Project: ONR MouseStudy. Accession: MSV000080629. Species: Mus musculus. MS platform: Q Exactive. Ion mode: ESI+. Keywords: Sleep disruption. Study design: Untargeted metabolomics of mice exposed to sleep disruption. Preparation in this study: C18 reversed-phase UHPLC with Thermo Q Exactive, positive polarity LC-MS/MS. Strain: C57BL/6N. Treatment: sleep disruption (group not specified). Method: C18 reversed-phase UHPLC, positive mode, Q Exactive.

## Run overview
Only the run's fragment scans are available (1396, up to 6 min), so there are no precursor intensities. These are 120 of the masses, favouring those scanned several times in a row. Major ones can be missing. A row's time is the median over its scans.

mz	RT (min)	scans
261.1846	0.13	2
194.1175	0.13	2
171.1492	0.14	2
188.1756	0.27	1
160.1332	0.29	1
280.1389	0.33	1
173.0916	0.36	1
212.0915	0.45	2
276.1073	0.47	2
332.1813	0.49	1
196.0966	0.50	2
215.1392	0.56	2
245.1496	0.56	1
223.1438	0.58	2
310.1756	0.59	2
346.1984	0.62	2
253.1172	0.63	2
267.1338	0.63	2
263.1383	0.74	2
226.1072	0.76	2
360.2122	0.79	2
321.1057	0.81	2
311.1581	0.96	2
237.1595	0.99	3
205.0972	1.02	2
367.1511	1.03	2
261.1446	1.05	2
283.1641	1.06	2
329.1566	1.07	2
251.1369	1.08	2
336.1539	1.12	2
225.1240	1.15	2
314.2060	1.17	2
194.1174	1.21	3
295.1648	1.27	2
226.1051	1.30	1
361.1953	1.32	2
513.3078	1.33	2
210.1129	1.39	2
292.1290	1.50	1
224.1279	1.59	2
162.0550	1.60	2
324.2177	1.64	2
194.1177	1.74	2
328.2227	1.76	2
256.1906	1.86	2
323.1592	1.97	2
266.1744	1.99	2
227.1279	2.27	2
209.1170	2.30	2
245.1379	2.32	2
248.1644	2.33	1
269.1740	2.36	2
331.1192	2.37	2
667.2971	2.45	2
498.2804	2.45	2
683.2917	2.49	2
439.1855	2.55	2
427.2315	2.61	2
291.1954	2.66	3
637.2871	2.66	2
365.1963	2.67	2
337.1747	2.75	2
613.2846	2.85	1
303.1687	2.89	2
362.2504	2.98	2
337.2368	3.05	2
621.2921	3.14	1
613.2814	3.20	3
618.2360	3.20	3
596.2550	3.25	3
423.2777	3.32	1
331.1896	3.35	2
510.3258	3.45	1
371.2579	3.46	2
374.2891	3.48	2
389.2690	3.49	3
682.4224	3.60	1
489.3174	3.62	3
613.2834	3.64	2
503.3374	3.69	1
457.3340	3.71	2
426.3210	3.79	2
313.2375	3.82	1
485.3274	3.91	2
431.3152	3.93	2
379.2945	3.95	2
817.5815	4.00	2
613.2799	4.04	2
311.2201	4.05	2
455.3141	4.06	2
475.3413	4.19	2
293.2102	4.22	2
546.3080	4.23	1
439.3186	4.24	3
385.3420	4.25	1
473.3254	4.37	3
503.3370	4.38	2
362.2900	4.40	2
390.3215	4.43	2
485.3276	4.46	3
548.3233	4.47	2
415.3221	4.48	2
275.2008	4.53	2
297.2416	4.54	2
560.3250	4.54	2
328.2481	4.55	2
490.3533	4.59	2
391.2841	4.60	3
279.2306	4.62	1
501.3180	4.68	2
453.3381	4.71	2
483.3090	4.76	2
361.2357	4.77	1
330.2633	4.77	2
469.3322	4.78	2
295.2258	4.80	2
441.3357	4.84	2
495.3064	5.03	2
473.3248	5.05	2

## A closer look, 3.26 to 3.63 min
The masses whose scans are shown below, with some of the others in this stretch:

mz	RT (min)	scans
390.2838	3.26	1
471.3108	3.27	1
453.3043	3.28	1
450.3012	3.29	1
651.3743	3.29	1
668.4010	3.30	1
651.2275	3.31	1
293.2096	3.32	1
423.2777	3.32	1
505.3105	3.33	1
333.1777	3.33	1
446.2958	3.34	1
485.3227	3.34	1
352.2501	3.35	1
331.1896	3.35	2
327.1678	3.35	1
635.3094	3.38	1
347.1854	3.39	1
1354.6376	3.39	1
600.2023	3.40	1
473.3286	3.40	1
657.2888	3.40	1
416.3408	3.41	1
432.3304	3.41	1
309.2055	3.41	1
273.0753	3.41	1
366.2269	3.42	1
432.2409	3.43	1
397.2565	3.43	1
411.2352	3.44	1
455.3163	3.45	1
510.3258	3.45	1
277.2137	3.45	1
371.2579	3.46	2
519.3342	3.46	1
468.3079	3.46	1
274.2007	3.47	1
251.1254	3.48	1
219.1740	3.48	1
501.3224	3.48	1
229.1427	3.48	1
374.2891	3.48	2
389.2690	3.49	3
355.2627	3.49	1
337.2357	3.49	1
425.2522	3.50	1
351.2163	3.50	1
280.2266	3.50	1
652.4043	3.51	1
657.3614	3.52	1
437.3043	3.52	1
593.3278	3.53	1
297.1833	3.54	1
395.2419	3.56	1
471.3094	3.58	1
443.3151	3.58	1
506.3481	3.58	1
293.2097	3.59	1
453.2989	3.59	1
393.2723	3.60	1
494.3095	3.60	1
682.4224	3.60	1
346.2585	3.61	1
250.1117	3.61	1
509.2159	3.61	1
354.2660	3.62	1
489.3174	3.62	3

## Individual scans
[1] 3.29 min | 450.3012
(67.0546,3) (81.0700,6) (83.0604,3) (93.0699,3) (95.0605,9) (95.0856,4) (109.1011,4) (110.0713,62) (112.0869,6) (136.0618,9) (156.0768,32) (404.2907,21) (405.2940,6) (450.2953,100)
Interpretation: Low-mass fragments fit 109.1011 C8H13+, 95.0856 C7H11+, 95.0605 C5H7N2+, 93.0699 C7H9+, 83.0604 C4H7N2+, 81.0700 C6H9+. No formula scored well. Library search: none.

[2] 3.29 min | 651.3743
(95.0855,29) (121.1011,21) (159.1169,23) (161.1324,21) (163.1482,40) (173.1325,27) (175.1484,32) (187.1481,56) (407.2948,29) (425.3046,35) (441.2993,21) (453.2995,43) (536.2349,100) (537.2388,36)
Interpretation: Likely formula C35H54O11 ([M+H]+, ion C35H55O11+).
Peak formulas, by exact mass: m/z 95.0855 C7H11+ | m/z 159.1169 C12H15+ | m/z 161.1324 C12H17+ | m/z 163.1482 C12H19+ | m/z 173.1325 C13H17+ | m/z 175.1484 C13H19+ | m/z 187.1481 C14H19+ | m/z 407.2948 C28H39O2+ | m/z 425.3046 C28H41O3+ | m/z 441.2993 C28H41O4+ | m/z 453.2995 C29H41O4+

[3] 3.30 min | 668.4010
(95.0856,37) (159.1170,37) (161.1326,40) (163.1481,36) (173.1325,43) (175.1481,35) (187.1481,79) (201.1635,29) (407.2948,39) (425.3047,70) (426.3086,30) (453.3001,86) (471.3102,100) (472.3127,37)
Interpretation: Elutes with scan 2, and together they fit one molecule, C35H54O11, as [M+H]+ there and [M+NH4]+ here. So this ion is probably C35H58NO11+.
Peak formulas, by exact mass: m/z 95.0856 C7H11+ | m/z 159.1170 C12H15+ | m/z 161.1326 C12H17+ | m/z 163.1481 C12H19+ | m/z 173.1325 C13H17+ | m/z 175.1481 C13H19+ | m/z 187.1481 C14H19+ | m/z 201.1635 C15H21+ | m/z 425.3047 C28H41O3+ | m/z 471.3102 C29H43O5+

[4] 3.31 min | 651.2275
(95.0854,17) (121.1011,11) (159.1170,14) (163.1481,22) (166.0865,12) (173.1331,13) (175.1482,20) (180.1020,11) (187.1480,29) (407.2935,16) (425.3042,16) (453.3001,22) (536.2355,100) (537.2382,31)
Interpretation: Low-mass fragments fit 173.1331 C13H17+, 163.1481 C12H19+, 159.1170 C12H15+, 95.0854 C7H11+. No formula scored well. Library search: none.

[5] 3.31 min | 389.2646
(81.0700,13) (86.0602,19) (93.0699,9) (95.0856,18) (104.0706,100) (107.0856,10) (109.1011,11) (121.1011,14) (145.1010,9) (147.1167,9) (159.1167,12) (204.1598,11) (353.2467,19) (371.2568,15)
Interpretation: Ion formula C24H37O4+; adduct and structure open. Much of the strong signal is not assigned to this ion.

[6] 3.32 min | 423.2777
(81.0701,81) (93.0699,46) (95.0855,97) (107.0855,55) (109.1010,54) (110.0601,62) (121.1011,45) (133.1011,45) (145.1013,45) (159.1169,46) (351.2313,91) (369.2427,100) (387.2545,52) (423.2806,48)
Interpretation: Low-mass fragments fit 159.1169 C12H15+, 145.1013 C11H13+, 109.1010 C8H13+, 107.0855 C8H11+, 95.0855 C7H11+, 93.0699 C7H9+, 81.0701 C6H9+. No formula scored well. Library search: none.

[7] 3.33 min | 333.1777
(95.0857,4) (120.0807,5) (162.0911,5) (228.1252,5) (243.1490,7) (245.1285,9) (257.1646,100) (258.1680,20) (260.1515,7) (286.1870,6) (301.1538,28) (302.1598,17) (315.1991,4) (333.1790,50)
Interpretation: Best ion formula, uncertain: C18H25N2O4+. This scan alone may not settle the call.
Peak formulas, by exact mass: m/z 95.0857 C7H11+ | m/z 120.0807 C8H10N+ | m/z 162.0911 C10H12NO+ | m/z 243.1490 C15H19N2O+ | m/z 245.1285 C14H17N2O2+ | m/z 257.1646 C16H21N2O+ | m/z 301.1538 C17H21N2O3+ | m/z 333.1790 C18H25N2O4+ precursor

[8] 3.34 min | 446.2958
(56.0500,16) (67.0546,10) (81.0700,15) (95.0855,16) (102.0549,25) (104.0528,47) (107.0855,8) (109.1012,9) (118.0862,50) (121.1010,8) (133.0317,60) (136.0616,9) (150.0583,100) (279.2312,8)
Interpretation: Likely formula C23H43NO5S ([M+H]+, ion C23H44NO5S+). Class: Carboxylic acids and derivatives. This scan alone may not settle the call.
Peak formulas, by exact mass: m/z 56.0500 C3H6N+ | m/z 67.0546 C5H7+ | m/z 81.0700 C6H9+ | m/z 95.0855 C7H11+ | m/z 102.0549 C4H8NO2+ | m/z 104.0528 C4H10NS+ | m/z 107.0855 C8H11+ | m/z 109.1012 C8H13+ | m/z 118.0862 C5H12NO2+ | m/z 133.0317 C5H9O2S+ | m/z 136.0616 C4H10NO4+ | m/z 150.0583 C5H12NO2S+ | m/z 279.2312 C18H31O2+

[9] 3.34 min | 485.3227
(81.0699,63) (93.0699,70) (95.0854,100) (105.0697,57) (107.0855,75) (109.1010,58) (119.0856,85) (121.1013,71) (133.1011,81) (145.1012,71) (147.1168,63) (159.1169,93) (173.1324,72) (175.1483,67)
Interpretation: Low-mass fragments fit 173.1324 C13H17+, 159.1169 C12H15+, 147.1168 C11H15+, 145.1012 C11H13+, 119.0856 C9H11+, 109.1010 C8H13+, 107.0855 C8H11+, 105.0697 C8H9+, 95.0854 C7H11+, 93.0699 C7H9+, 81.0699 C6H9+. Tentative formulas, best first: C25H45N2O7+ 0.10. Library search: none.

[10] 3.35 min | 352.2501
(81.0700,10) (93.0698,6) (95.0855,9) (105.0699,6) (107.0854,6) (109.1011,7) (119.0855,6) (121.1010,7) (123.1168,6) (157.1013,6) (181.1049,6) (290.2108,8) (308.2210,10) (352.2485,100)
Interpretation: Best ion formula, uncertain: C20H34NO4+.
Peak formulas, by exact mass: m/z 81.0700 C6H9+ | m/z 93.0698 C7H9+ | m/z 95.0855 C7H11+ | m/z 105.0699 C8H9+ | m/z 107.0854 C8H11+ | m/z 109.1011 C8H13+ | m/z 119.0855 C9H11+ | m/z 123.1168 C9H15+ | m/z 157.1013 C12H13+ | m/z 290.2108 C18H28NO2+ | m/z 308.2210 C18H30NO3+ | m/z 352.2485 C20H34NO4+ precursor

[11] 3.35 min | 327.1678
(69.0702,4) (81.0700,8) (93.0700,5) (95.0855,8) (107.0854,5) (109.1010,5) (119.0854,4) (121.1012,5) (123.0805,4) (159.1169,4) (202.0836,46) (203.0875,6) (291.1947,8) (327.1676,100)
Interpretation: Low-mass fragments fit 159.1169 C12H15+, 119.0854 C9H11+, 109.1010 C8H13+, 107.0854 C8H11+, 95.0855 C7H11+, 93.0700 C7H9+, 81.0700 C6H9+, 69.0702 C5H9+. No formula scored well. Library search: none.

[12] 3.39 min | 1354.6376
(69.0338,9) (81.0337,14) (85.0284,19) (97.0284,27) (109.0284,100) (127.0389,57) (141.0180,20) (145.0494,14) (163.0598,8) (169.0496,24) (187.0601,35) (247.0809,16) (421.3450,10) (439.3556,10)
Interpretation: Best ion formula, uncertain: C63H101O31+. What was isolated is the M+1 isotope of that ion.

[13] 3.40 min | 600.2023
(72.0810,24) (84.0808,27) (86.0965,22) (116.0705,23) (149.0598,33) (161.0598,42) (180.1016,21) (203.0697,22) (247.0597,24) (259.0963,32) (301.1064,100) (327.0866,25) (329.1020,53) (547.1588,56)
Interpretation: Best ion formula, uncertain: C30H34NO12+.
Peak formulas, by exact mass: m/z 149.0598 C9H9O2+ | m/z 161.0598 C10H9O2+ | m/z 180.1016 C10H14NO2+ | m/z 203.0697 C12H11O3+ | m/z 247.0597 C13H11O5+ | m/z 259.0963 C15H15O4+ | m/z 301.1064 C17H17O5+ | m/z 327.0866 C18H15O6+ | m/z 329.1020 C18H17O6+ | m/z 547.1588 C30H27O10+

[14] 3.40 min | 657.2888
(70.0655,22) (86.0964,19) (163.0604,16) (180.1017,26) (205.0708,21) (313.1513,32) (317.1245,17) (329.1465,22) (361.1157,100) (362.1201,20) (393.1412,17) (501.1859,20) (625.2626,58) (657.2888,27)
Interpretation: Likely formula C34H42N4O8 ([M+Na]+, ion C34H42N4NaO8+). Class: Tetrapyrroles and derivatives.
Possible structures for C34H42N4O8 [M+Na]+ (probability): CCC1=C(C)C(Cc2[nH]c(C3c4[nH]c(CC5NC(=O)C(C)=C5CCO)c(C)c4C(=O)C3C(=O)OC)c(CCC(=O)O)c2C)NC1=O (in silico) 0.16 | none of these 0.84
Peak formulas, by exact mass: m/z 70.0655 C4H8N+ | m/z 86.0964 C5H12N+ | m/z 180.1017 C10H14NO2+ | m/z 501.1859 C28H30NaO7+ | m/z 625.2626 C33H38N4NaO7+ | m/z 657.2888 C34H42N4NaO8+ precursor

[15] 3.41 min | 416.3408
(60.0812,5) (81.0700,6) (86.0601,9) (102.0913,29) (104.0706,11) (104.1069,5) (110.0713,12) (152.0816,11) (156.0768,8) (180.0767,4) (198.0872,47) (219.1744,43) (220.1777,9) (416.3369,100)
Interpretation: Low-mass fragments fit 104.1069 C5H14NO+, 104.0706 C4H10NO2+, 86.0601 C4H8NO+, 81.0700 C6H9+, 60.0812 C3H10N+. No formula scored well. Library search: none.

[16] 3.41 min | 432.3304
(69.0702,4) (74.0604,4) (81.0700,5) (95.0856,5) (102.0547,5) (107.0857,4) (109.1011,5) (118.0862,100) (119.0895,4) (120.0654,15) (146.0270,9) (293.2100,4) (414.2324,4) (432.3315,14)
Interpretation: Low-mass fragments fit 120.0654 C4H10NO3+, 118.0862 C5H12NO2+. Tentative formulas, best first: C23H46NO6+ 0.45. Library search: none.

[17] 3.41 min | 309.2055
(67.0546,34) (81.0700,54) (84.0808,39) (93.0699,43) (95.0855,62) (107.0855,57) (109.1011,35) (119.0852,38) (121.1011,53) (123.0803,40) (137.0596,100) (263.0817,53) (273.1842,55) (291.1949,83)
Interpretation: Mass differences fit H2O to 291.1949, 2 H2O to 273.1842. Low-mass fragments fit 119.0852 C9H11+, 109.1011 C8H13+, 107.0855 C8H11+, 95.0855 C7H11+, 93.0699 C7H9+, 84.0808 C5H10N+, 81.0700 C6H9+, 67.0546 C5H7+. Often a marker: 84.0808 (lysine or pipecolate immonium); isomers are possible. No formula scored well. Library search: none.

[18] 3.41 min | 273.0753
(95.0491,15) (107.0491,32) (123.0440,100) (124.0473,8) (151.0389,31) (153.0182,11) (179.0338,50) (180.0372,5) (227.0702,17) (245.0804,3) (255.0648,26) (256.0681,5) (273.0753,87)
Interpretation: [M+H]+ of C15H12O5; best candidate, uncertain: BIDD:ER0071, O=C1c2c(O)cc(O)cc2OCC1c1ccc(O)cc1. Class: Isoflavonoids.
Possible structures for C15H12O5 [M+H]+ (probability): BIDD:ER0071, O=C1c2c(O)cc(O)cc2OCC1c1ccc(O)cc1 0.53 | 6-Hydroxydihydrodaidzein, O=C1c2cc(O)c(O)cc2OCC1c1ccc(O)cc1 0.18 | 8-Hydroxydihydrodaidzein, O=C1c2ccc(O)c(O)c2OCC1c1ccc(O)cc1 0.05 | 7,8-dihydroxy-3-(4-hydroxyphenyl)-3,4-dihydrochromen-2-one, O=C1Oc2c(ccc(O)c2O)CC1c1ccc(O)cc1 0.04 | none of these 0.20
Peak formulas, by exact mass: m/z 95.0491 C6H7O+ | m/z 107.0491 C7H7O+ | m/z 123.0440 C7H7O2+ | m/z 151.0389 C8H7O3+ | m/z 153.0182 C7H5O4+ | m/z 179.0338 C9H7O4+ | m/z 227.0702 C14H11O3+ | m/z 255.0648 C15H11O4+ | m/z 273.0753 C15H13O5+ precursor

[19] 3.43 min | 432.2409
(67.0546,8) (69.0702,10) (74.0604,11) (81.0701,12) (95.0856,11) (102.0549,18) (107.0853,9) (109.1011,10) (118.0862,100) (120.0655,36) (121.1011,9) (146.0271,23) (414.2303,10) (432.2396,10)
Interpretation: Best ion formula, uncertain: C21H38NO6S+. This scan alone may not settle the call.
Peak formulas, by exact mass: m/z 67.0546 C5H7+ | m/z 69.0702 C5H9+ | m/z 74.0604 C3H8NO+ | m/z 81.0701 C6H9+ | m/z 95.0856 C7H11+ | m/z 102.0549 C4H8NO2+ | m/z 107.0853 C8H11+ | m/z 109.1011 C8H13+ | m/z 118.0862 C5H12NO2+ | m/z 120.0655 C4H10NO3+ | m/z 146.0271 C5H8NO2S+ | m/z 414.2303 C21H36NO5S+ | m/z 432.2396 C21H38NO6S+ precursor

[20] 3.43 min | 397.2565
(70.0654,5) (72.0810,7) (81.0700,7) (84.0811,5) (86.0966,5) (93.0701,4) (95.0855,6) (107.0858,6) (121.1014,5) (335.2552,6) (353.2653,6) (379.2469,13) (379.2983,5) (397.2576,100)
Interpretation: Mass differences fit H2O to 379.2469, CO2 to 353.2653. Low-mass fragments fit 107.0858 C8H11+, 95.0855 C7H11+, 93.0701 C7H9+, 86.0966 C5H12N+, 84.0811 C5H10N+, 81.0700 C6H9+, 72.0810 C4H10N+, 70.0654 C4H8N+. Often a marker: 86.0966 (leucine or isoleucine immonium), 84.0811 (lysine or pipecolate immonium), 70.0654 (proline immonium); isomers are possible. No formula scored well. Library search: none.

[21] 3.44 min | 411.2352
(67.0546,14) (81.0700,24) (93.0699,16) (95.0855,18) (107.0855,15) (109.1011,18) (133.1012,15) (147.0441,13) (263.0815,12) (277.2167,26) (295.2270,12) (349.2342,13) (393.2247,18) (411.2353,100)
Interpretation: Mass differences fit H2O to 393.2247. Low-mass fragments fit 109.1011 C8H13+, 107.0855 C8H11+, 95.0855 C7H11+, 93.0699 C7H9+, 81.0700 C6H9+, 67.0546 C5H7+. No formula scored well. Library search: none.

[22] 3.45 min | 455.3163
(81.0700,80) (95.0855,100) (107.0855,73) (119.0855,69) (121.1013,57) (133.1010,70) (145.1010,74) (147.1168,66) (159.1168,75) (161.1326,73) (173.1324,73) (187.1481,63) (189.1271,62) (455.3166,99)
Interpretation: Low-mass fragments fit 173.1324 C13H17+, 161.1326 C12H17+, 159.1168 C12H15+, 147.1168 C11H15+, 145.1010 C11H13+, 119.0855 C9H11+, 107.0855 C8H11+, 95.0855 C7H11+, 81.0700 C6H9+. No formula scored well. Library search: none.

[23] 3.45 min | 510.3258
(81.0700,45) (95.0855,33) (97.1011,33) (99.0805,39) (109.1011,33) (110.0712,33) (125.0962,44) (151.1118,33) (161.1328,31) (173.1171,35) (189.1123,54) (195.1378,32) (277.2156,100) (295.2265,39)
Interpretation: Likely formula C24H44O10 ([M+NH4]+, ion C24H48NO10+).
Peak formulas, by exact mass: m/z 81.0700 C6H9+ | m/z 95.0855 C7H11+ | m/z 97.1011 C7H13+ | m/z 99.0805 C6H11O+ | m/z 109.1011 C8H13+ | m/z 125.0962 C8H13O+ | m/z 151.1118 C10H15O+ | m/z 161.1328 C12H17+ | m/z 173.1171 C9H17O3+ | m/z 189.1123 C9H17O4+ | m/z 195.1378 C12H19O2+ | m/z 277.2156 C18H29O2+

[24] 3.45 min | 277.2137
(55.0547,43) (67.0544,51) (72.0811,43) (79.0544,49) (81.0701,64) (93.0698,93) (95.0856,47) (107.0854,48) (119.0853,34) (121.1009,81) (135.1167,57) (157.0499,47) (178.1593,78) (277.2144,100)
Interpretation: Low-mass fragments fit 95.0856 C7H11+, 81.0701 C6H9+, 72.0811 C4H10N+, 67.0544 C5H7+, 55.0547 C4H7+. No formula scored well. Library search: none.

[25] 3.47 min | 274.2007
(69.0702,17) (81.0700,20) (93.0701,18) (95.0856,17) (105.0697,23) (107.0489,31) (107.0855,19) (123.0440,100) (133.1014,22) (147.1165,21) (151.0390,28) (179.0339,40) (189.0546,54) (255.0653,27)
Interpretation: Best ion formula, uncertain: C14H28NO4+. This scan alone may not settle the call.
Peak formulas, by exact mass: m/z 69.0702 C5H9+ | m/z 81.0700 C6H9+ | m/z 93.0701 C7H9+ | m/z 95.0856 C7H11+ | m/z 105.0697 C8H9+ | m/z 107.0489 C7H7O+ | m/z 107.0855 C8H11+ | m/z 123.0440 C7H7O2+ | m/z 147.1165 C11H15+

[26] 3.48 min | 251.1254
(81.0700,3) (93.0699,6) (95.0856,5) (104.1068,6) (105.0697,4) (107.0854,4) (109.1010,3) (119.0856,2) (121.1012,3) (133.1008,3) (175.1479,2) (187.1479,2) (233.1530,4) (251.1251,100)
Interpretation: Low-mass fragments fit 109.1010 C8H13+, 107.0854 C8H11+, 104.1068 C5H14NO+, 95.0856 C7H11+, 93.0699 C7H9+, 81.0700 C6H9+. Often a marker: 104.1068 (choline); isomers are possible. No formula scored well. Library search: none.

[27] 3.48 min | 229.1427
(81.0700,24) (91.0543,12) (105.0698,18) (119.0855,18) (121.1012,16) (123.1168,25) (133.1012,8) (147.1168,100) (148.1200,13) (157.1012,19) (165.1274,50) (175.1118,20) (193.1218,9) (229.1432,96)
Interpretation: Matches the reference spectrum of FA 12:2;O2: C12H20O4, ion [M+H]+.
Peak formulas, by exact mass: m/z 81.0700 C6H9+ | m/z 91.0543 C7H7+ | m/z 105.0698 C8H9+ | m/z 119.0855 C9H11+ | m/z 123.1168 C9H15+ | m/z 147.1168 C11H15+ | m/z 157.1012 C12H13+ | m/z 165.1274 C11H17O+ | m/z 175.1118 C12H15O+ | m/z 193.1218 C12H17O2+ | m/z 229.1432 C12H21O4+ precursor

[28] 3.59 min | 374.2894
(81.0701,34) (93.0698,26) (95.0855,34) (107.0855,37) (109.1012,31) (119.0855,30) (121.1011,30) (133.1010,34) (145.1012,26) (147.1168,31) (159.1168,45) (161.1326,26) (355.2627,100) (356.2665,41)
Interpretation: Best ion formula, uncertain: C20H40NO5+. This scan alone may not settle the call.
Peak formulas, by exact mass: m/z 81.0701 C6H9+ | m/z 93.0698 C7H9+ | m/z 95.0855 C7H11+ | m/z 107.0855 C8H11+ | m/z 109.1012 C8H13+ | m/z 119.0855 C9H11+ | m/z 145.1012 C11H13+ | m/z 147.1168 C11H15+ | m/z 159.1168 C12H15+ | m/z 161.1326 C12H17+

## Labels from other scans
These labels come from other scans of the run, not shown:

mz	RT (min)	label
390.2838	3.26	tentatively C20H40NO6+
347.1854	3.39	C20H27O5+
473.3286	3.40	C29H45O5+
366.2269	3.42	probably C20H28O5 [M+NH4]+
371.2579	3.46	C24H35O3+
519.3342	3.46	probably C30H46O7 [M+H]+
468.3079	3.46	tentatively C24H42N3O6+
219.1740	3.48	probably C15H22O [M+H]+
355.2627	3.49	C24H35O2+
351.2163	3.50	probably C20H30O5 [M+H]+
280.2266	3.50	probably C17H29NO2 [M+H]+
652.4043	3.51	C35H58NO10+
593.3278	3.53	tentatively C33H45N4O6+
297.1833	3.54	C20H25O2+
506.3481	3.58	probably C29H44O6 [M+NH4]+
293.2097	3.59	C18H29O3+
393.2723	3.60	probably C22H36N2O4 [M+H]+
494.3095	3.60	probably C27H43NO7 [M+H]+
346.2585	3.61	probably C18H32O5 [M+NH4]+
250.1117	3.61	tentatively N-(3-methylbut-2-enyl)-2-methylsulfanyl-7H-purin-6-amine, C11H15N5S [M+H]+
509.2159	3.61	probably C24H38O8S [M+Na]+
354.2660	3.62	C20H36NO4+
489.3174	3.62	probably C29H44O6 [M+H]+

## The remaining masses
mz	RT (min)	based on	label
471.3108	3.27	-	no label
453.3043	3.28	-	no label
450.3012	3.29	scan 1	no label
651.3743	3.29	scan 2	probably C35H54O11 [M+H]+
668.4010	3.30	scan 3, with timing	probably [M+NH4]+ of the molecule that gives 651.3743 (C35H54O11)
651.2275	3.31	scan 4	no label
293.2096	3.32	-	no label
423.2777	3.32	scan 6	no label
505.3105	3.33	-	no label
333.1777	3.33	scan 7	tentatively C18H25N2O4+
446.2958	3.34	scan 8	probably C23H43NO5S [M+H]+
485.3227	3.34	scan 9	no label
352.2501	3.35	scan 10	tentatively C20H34NO4+
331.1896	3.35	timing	probably [M+H-H2O]+ of the molecule that gives 366.2269 (C20H28O5)
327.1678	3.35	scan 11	no label
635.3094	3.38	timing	probably [M+H]+ of the molecule that gives 657.2888 (C34H42N4O8)
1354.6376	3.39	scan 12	perhaps an isotope peak of C63H101O31+
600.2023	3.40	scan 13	tentatively C30H34NO12+
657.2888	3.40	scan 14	probably C34H42N4O8 [M+Na]+
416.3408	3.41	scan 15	no label
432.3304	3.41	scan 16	no label
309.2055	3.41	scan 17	no label
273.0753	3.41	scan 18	tentatively BIDD:ER0071, C15H12O5 [M+H]+
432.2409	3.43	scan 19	tentatively C21H38NO6S+
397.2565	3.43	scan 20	no label
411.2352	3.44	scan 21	no label
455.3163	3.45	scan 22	no label
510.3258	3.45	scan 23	probably C24H44O10 [M+NH4]+
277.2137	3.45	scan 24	no label
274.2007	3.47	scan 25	tentatively C14H28NO4+
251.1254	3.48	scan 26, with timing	probably [M+Na]+ of the molecule that gives 229.1427 (putatively FA 12:2;O2)
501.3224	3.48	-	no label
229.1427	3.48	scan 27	putatively FA 12:2;O2, C12H20O4 [M+H]+
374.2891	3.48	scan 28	tentatively C20H40NO5+
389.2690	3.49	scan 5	probably C24H37O4+ (the spectrum may be mixed)
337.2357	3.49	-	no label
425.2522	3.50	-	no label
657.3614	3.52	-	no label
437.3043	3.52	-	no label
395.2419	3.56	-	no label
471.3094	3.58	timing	probably [M+H-H2O]+ of the molecule that gives 489.3174 (C29H44O6)
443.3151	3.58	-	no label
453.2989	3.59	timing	probably [M+H-2H2O]+ of the molecule that gives 489.3174 (C29H44O6)
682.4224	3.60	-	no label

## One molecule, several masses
- At 3.29 min, 2 masses probably come from one molecule, C35H54O11: 651.3743 [M+H]+ and 668.4010 [M+NH4]+.
- At 3.40 min, 2 masses probably come from one molecule, C34H42N4O8: 657.2888 [M+Na]+ and 635.3094 [M+H]+.
- At 3.42 min, 2 masses probably come from one molecule, C20H28O5: 366.2269 [M+NH4]+ and 331.1896 [M+H-H2O]+.
- At 3.48 min, 2 masses probably come from one molecule, putatively FA 12:2;O2 (C12H20O4): 229.1427 [M+H]+ and 251.1254 [M+Na]+.
- At 3.62 min, 3 masses probably come from one molecule, C29H44O6: 489.3174 [M+H]+, 471.3094 [M+H-H2O]+ and 453.2989 [M+H-2H2O]+.